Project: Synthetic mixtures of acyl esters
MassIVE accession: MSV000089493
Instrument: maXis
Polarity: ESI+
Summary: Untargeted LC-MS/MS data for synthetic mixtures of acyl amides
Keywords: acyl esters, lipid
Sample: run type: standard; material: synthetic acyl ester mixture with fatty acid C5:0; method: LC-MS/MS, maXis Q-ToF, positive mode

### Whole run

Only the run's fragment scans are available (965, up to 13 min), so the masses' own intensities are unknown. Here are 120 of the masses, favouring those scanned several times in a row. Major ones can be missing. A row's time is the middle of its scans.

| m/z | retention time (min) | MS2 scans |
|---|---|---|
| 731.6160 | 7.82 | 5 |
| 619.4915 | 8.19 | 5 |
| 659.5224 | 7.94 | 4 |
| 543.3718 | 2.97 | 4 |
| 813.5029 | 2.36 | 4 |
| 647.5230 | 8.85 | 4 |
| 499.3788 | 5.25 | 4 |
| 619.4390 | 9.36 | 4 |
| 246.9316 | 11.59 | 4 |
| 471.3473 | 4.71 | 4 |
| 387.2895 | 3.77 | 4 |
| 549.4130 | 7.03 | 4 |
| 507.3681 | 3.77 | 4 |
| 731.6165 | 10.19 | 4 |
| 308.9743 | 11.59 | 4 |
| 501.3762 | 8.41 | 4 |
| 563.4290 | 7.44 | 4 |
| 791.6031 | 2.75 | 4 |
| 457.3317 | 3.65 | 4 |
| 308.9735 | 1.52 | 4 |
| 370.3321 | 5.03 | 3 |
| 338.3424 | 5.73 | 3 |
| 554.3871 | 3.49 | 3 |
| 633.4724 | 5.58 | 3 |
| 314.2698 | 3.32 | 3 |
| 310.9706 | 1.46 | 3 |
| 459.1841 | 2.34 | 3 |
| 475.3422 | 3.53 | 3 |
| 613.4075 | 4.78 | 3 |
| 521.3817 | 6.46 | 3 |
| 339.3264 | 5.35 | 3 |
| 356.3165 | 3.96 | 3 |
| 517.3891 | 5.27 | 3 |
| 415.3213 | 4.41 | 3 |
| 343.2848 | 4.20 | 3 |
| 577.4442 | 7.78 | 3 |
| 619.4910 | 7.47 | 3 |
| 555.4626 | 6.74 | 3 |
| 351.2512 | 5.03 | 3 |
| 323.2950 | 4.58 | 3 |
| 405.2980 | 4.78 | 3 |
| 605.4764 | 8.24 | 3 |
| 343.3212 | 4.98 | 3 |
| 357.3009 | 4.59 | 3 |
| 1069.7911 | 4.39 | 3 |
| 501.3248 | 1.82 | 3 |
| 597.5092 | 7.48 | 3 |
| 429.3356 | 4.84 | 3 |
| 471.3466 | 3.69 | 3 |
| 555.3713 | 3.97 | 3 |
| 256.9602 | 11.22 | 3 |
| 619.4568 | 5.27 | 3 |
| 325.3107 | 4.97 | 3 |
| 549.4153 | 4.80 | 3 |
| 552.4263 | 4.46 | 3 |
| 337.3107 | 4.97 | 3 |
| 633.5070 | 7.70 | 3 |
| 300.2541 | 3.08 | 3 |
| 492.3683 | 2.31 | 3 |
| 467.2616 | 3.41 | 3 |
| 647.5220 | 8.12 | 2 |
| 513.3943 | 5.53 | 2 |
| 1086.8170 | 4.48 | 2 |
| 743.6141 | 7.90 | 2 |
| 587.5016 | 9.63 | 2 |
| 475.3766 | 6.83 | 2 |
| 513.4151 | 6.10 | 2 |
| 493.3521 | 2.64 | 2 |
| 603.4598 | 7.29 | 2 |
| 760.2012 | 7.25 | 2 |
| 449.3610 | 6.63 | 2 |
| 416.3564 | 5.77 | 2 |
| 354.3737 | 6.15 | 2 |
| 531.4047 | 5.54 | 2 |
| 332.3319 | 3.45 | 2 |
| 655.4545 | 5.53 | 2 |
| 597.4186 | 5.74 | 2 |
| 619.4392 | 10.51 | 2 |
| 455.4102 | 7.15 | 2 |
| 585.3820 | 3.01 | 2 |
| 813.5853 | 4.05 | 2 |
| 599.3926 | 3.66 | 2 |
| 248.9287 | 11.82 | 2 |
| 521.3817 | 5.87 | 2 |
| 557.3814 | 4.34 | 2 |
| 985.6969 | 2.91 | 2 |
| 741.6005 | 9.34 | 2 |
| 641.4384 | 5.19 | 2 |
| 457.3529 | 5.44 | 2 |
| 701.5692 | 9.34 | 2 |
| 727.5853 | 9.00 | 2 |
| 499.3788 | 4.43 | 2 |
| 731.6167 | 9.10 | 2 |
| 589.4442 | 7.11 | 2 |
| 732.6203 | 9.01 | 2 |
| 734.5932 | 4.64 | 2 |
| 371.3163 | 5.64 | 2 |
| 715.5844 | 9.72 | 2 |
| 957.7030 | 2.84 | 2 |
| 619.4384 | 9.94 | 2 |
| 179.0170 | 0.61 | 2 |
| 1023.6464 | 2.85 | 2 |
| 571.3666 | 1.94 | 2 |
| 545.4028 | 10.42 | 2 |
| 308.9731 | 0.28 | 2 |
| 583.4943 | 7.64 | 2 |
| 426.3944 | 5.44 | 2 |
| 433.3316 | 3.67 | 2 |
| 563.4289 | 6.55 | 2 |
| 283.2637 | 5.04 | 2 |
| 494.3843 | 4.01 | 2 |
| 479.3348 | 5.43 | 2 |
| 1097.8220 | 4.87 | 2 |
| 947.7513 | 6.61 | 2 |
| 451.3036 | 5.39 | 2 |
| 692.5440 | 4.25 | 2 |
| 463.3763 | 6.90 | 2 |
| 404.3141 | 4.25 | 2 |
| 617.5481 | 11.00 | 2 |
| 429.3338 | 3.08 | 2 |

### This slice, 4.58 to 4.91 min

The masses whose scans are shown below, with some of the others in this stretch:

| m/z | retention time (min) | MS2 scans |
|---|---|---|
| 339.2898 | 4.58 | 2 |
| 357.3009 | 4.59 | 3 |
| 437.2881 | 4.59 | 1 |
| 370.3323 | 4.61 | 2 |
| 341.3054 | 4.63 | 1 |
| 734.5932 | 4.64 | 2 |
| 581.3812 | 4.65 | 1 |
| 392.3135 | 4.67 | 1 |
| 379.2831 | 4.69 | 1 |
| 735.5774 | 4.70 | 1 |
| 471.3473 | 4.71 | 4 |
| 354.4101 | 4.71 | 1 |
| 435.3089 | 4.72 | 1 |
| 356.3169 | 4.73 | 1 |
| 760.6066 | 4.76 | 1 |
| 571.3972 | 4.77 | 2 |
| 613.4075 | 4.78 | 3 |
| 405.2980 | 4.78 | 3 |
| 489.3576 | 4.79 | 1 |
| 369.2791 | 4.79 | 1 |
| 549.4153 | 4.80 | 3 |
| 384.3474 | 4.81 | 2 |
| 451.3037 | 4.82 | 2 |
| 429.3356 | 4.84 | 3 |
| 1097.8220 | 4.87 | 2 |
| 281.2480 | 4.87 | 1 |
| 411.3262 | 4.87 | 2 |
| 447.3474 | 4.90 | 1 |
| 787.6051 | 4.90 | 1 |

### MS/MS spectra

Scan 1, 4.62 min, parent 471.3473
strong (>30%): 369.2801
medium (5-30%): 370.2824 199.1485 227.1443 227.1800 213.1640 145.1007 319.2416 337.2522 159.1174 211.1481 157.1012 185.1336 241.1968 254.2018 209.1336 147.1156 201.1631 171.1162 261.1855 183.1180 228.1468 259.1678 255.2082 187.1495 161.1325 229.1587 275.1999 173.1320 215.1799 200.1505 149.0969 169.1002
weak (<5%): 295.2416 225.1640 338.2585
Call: Ion C30H47O4+, likely [M+H-2H2O]+ of C30H50O6; structure open.

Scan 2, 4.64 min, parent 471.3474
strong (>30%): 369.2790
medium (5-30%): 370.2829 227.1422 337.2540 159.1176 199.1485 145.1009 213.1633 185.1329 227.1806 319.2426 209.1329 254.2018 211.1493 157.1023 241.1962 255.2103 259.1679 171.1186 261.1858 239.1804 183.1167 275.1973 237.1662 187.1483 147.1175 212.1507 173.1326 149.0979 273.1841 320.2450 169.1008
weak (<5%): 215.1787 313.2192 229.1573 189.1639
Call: Ion C30H47O4+, likely [M+H-2H2O]+ of C30H50O6; structure open.
Peaks: 369.2790 = C25H37O2+ | 273.1841 = C18H25O2+ | 259.1679 = C17H23O2+ | 255.2103 = C19H27+ | 254.2018 = C19H26+• | 229.1573 = C16H21O+ | 227.1422 = C16H19O+ | 215.1787 = C16H23+ | 213.1633 = C16H21+ | 209.1329 = C16H17+ | 199.1485 = C15H19+ | 189.1639 = C14H21+ | 187.1483 = C14H19+ | 185.1329 = C14H17+ | 183.1167 = C14H15+ | 173.1326 = C13H17+ | 169.1008 = C13H13+ | 147.1175 = C11H15+ | 145.1009 = C11H13+

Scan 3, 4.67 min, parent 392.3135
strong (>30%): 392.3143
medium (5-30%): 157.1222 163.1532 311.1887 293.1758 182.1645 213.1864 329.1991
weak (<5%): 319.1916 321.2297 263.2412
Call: Ion formula probably C22H43NNaO3+. This ion alone may not settle the call.

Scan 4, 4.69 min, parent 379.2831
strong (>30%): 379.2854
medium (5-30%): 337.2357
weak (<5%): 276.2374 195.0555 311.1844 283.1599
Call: Ion formula probably C23H39O4+. Possibly formed in the source.
Peaks: 379.2854 = C23H39O4+ precursor | 337.2357 = C20H33O4+

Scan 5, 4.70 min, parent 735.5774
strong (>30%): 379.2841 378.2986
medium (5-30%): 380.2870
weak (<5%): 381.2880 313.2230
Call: Ion C42H80NaO8+, likely [2M+Na]+ of C21H40O4; structure open. This ion alone may not settle the call.
Peaks: 379.2841 = C23H39O4+

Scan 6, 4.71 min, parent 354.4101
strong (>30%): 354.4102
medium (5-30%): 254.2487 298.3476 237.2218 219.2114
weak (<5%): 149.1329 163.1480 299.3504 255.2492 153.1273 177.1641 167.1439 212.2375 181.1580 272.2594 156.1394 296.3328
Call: Ion formula probably C24H52N+.

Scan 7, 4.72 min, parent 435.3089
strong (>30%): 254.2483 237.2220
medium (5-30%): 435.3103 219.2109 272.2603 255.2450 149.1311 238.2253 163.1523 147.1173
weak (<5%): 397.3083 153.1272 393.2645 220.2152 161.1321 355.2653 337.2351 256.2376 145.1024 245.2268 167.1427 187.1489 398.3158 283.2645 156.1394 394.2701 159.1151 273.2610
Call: Losses from the precursor: C6H12O6 to 255.2450. Low-mass fragments fit 147.1173 C11H15+.

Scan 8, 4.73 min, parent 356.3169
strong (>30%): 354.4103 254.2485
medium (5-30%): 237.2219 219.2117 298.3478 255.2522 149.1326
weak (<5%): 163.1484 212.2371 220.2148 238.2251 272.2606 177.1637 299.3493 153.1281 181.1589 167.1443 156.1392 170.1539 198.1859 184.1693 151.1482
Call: Ion formula probably C21H42NO3+. Much of the strong signal is not assigned to this ion.

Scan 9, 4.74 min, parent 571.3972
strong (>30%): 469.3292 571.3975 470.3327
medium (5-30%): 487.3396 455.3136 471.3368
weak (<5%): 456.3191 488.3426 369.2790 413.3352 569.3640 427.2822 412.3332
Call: Ion C33H56NaO6+, likely [M+Na]+ of C33H56O6; structure open. A better scan would help confirm this.
Peaks: 571.3975 = C33H56NaO6+ precursor | 455.3136 = C27H44NaO4+

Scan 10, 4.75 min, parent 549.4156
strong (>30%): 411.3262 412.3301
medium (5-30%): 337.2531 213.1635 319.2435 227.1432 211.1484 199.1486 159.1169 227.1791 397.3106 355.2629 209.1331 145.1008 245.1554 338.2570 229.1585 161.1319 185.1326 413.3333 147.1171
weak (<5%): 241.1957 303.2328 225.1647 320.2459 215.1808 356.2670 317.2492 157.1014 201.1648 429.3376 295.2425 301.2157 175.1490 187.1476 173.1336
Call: Elutes with scan 9, and together they fit one molecule, C33H56O6, as [M+Na]+ there and [M+H]+ here. So this ion is probably C33H57O6+.

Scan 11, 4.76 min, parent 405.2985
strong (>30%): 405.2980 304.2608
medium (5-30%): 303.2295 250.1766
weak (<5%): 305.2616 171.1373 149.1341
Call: Ion formula probably C25H41O4+. Possibly formed in the source.
Peaks: 405.2980 = C25H41O4+ precursor | 171.1373 = C10H19O2+

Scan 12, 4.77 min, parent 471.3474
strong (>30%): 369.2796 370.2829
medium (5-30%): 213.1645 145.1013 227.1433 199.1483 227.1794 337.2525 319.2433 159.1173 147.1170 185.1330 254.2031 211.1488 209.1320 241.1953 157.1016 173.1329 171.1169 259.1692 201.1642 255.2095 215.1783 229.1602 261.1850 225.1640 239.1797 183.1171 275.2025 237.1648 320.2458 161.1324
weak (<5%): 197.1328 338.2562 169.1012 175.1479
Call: Ion C30H47O4+, likely [M+H-2H2O]+ of C30H50O6; structure open. Likely class: Steroids and steroid derivatives.
Peaks: 369.2796 = C25H37O2+ | 337.2525 = C24H33O+ | 261.1850 = C17H25O2+ | 259.1692 = C17H23O2+ | 255.2095 = C19H27+ | 254.2031 = C19H26+• | 241.1953 = C18H25+ | 239.1797 = C18H23+ | 227.1794 = C17H23+ | 227.1433 = C16H19O+ | 225.1640 = C17H21+ | 215.1783 = C16H23+ | 209.1320 = C16H17+ | 201.1642 = C15H21+ | 199.1483 = C15H19+ | 197.1328 = C15H17+ | 185.1330 = C14H17+ | 183.1171 = C14H15+ | 175.1479 = C13H19+ | 173.1329 = C13H17+ | 171.1169 = C13H15+ | 169.1012 = C13H13+ | 161.1324 = C12H17+ | 159.1173 = C12H15+ | 157.1016 = C12H13+ | 147.1170 = C11H15+ | 145.1013 = C11H13+

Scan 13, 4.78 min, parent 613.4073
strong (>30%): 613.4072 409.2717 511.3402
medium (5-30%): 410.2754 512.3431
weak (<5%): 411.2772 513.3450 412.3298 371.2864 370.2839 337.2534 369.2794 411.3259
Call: Ion C35H58NaO7+, likely [M+Na]+ of C35H58O7; structure open.
Peaks: 613.4072 = C35H58NaO7+ precursor | 409.2717 = C25H38NaO3+

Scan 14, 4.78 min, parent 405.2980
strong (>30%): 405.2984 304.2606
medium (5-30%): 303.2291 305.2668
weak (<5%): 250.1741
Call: Ion formula probably C25H41O4+. Possibly formed in the source.

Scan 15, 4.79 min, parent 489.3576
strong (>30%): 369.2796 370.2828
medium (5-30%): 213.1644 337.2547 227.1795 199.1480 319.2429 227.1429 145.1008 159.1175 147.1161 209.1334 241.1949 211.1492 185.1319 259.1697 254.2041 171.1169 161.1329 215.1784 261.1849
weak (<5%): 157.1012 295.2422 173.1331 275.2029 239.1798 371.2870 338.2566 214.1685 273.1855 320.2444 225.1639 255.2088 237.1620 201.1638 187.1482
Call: Appears at about the same time as scan 1, and the two masses fit one molecule, C30H50O6, as [M+H-2H2O]+ there and [M+H-H2O]+ here. That would make the ion C30H49O5+.
Peaks: 369.2796 = C25H37O2+ | 295.2422 = C22H31+ | 261.1849 = C17H25O2+ | 259.1697 = C17H23O2+ | 241.1949 = C18H25+ | 239.1798 = C18H23+ | 227.1795 = C17H23+ | 227.1429 = C16H19O+ | 215.1784 = C16H23+ | 213.1644 = C16H21+ | 199.1480 = C15H19+ | 185.1319 = C14H17+ | 173.1331 = C13H17+ | 171.1169 = C13H15+ | 161.1329 = C12H17+ | 159.1175 = C12H15+ | 157.1012 = C12H13+ | 147.1161 = C11H15+ | 145.1008 = C11H13+

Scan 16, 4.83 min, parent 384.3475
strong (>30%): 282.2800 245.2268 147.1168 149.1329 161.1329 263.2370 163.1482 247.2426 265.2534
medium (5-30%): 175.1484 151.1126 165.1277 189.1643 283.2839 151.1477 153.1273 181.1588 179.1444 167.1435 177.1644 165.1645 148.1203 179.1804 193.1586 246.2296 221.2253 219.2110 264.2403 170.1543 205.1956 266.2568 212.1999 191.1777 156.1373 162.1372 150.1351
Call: Ion formula probably C23H46NO3+.
Peaks: 282.2800 = C18H36NO+ | 265.2534 = C18H33O+ | 221.2253 = C16H29+ | 212.1999 = C13H26NO+ | 205.1956 = C15H25+ | 193.1586 = C13H21O+ | 189.1643 = C14H21+ | 181.1588 = C12H21O+ | 177.1644 = C13H21+ | 175.1484 = C13H19+ | 170.1543 = C10H20NO+ | 167.1435 = C11H19O+ | 165.1645 = C12H21+ | 165.1277 = C11H17O+ | 163.1482 = C12H19+ | 161.1329 = C12H17+ | 156.1373 = C9H18NO+ | 153.1273 = C10H17O+ | 151.1477 = C11H19+ | 149.1329 = C11H17+ | 147.1168 = C11H15+

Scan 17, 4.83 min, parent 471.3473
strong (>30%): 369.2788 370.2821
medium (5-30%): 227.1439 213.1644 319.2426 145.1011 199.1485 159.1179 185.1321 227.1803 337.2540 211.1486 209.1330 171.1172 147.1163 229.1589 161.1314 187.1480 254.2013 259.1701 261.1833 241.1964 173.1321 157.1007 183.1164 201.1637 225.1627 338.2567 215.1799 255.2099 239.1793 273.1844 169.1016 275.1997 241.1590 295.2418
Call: Ion C30H47O4+, likely [M+H-2H2O]+ of C30H50O6; structure open. Likely class: Steroids and steroid derivatives.
Peaks: 369.2788 = C25H37O2+ | 295.2418 = C22H31+ | 275.1997 = C18H27O2+ | 273.1844 = C18H25O2+ | 261.1833 = C17H25O2+ | 255.2099 = C19H27+ | 254.2013 = C19H26+• | 241.1590 = C17H21O+ | 239.1793 = C18H23+ | 229.1589 = C16H21O+ | 225.1627 = C17H21+ | 215.1799 = C16H23+ | 213.1644 = C16H21+ | 211.1486 = C16H19+ | 209.1330 = C16H17+ | 201.1637 = C15H21+ | 199.1485 = C15H19+ | 187.1480 = C14H19+ | 185.1321 = C14H17+ | 183.1164 = C14H15+ | 173.1321 = C13H17+ | 171.1172 = C13H15+ | 169.1016 = C13H13+ | 161.1314 = C12H17+ | 157.1007 = C12H13+ | 147.1163 = C11H15+ | 145.1011 = C11H13+

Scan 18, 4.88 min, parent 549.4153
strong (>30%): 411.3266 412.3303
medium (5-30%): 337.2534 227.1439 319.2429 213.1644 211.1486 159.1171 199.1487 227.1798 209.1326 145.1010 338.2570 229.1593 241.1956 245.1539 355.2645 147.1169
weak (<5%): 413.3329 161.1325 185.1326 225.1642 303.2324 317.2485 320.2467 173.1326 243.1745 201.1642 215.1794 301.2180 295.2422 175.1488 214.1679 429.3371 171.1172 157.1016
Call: Comes out with scan 9, and the two masses fit one molecule, C33H56O6, as [M+Na]+ there and [M+H]+ here. So this ion is probably C33H57O6+.

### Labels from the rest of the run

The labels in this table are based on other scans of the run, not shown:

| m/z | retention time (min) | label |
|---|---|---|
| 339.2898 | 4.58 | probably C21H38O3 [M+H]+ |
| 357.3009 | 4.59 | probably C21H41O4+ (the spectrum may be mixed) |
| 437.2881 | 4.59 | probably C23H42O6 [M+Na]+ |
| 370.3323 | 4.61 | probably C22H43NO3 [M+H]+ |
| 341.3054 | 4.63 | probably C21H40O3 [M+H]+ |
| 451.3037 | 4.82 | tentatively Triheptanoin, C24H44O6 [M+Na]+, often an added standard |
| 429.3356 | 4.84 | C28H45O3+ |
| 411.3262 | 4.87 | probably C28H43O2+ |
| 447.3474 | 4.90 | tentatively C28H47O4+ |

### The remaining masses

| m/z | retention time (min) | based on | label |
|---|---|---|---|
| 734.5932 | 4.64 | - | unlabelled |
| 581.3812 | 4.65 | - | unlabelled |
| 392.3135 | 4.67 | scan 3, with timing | probably [M+Na]+ of the molecule that gives 370.3323 (C22H43NO3) |
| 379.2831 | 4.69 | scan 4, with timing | tentatively C23H39O4+, though it may just be [M+Na]+ of the molecule that gives 735.5774 (C21H40O4) |
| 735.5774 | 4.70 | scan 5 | probably C21H40O4 [2M+Na]+ |
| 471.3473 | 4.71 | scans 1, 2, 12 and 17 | probably C30H50O6 [M+H-2H2O]+ |
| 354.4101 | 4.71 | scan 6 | tentatively C24H52N+ |
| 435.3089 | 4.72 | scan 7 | unlabelled |
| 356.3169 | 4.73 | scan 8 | tentatively C21H42NO3+ (the spectrum may be mixed) |
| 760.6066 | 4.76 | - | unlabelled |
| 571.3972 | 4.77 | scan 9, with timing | probably [M+Na]+ of the molecule that gives 549.4153 (C33H56O6) |
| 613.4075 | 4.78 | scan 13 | probably C35H58O7 [M+Na]+ |
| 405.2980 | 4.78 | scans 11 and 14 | tentatively C25H41O4+ |
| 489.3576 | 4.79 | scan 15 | C30H49O5+ |
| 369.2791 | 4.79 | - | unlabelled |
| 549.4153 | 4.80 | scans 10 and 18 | probably C33H56O6 [M+H]+ (the spectrum may be mixed) |
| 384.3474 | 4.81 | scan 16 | tentatively C23H46NO3+ |
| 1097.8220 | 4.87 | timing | probably [2M+H]+ of the molecule that gives 549.4153 (C33H56O6) |
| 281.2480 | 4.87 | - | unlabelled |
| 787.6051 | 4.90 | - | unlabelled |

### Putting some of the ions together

- At 4.61 min, 2 masses probably come from one molecule, C22H43NO3: 370.3323 [M+H]+ and 392.3135 [M+Na]+.
- At 4.80 min, 3 masses probably come from one molecule, C33H56O6: 549.4153 [M+H]+, 571.3972 [M+Na]+ and 1097.8220 [2M+H]+.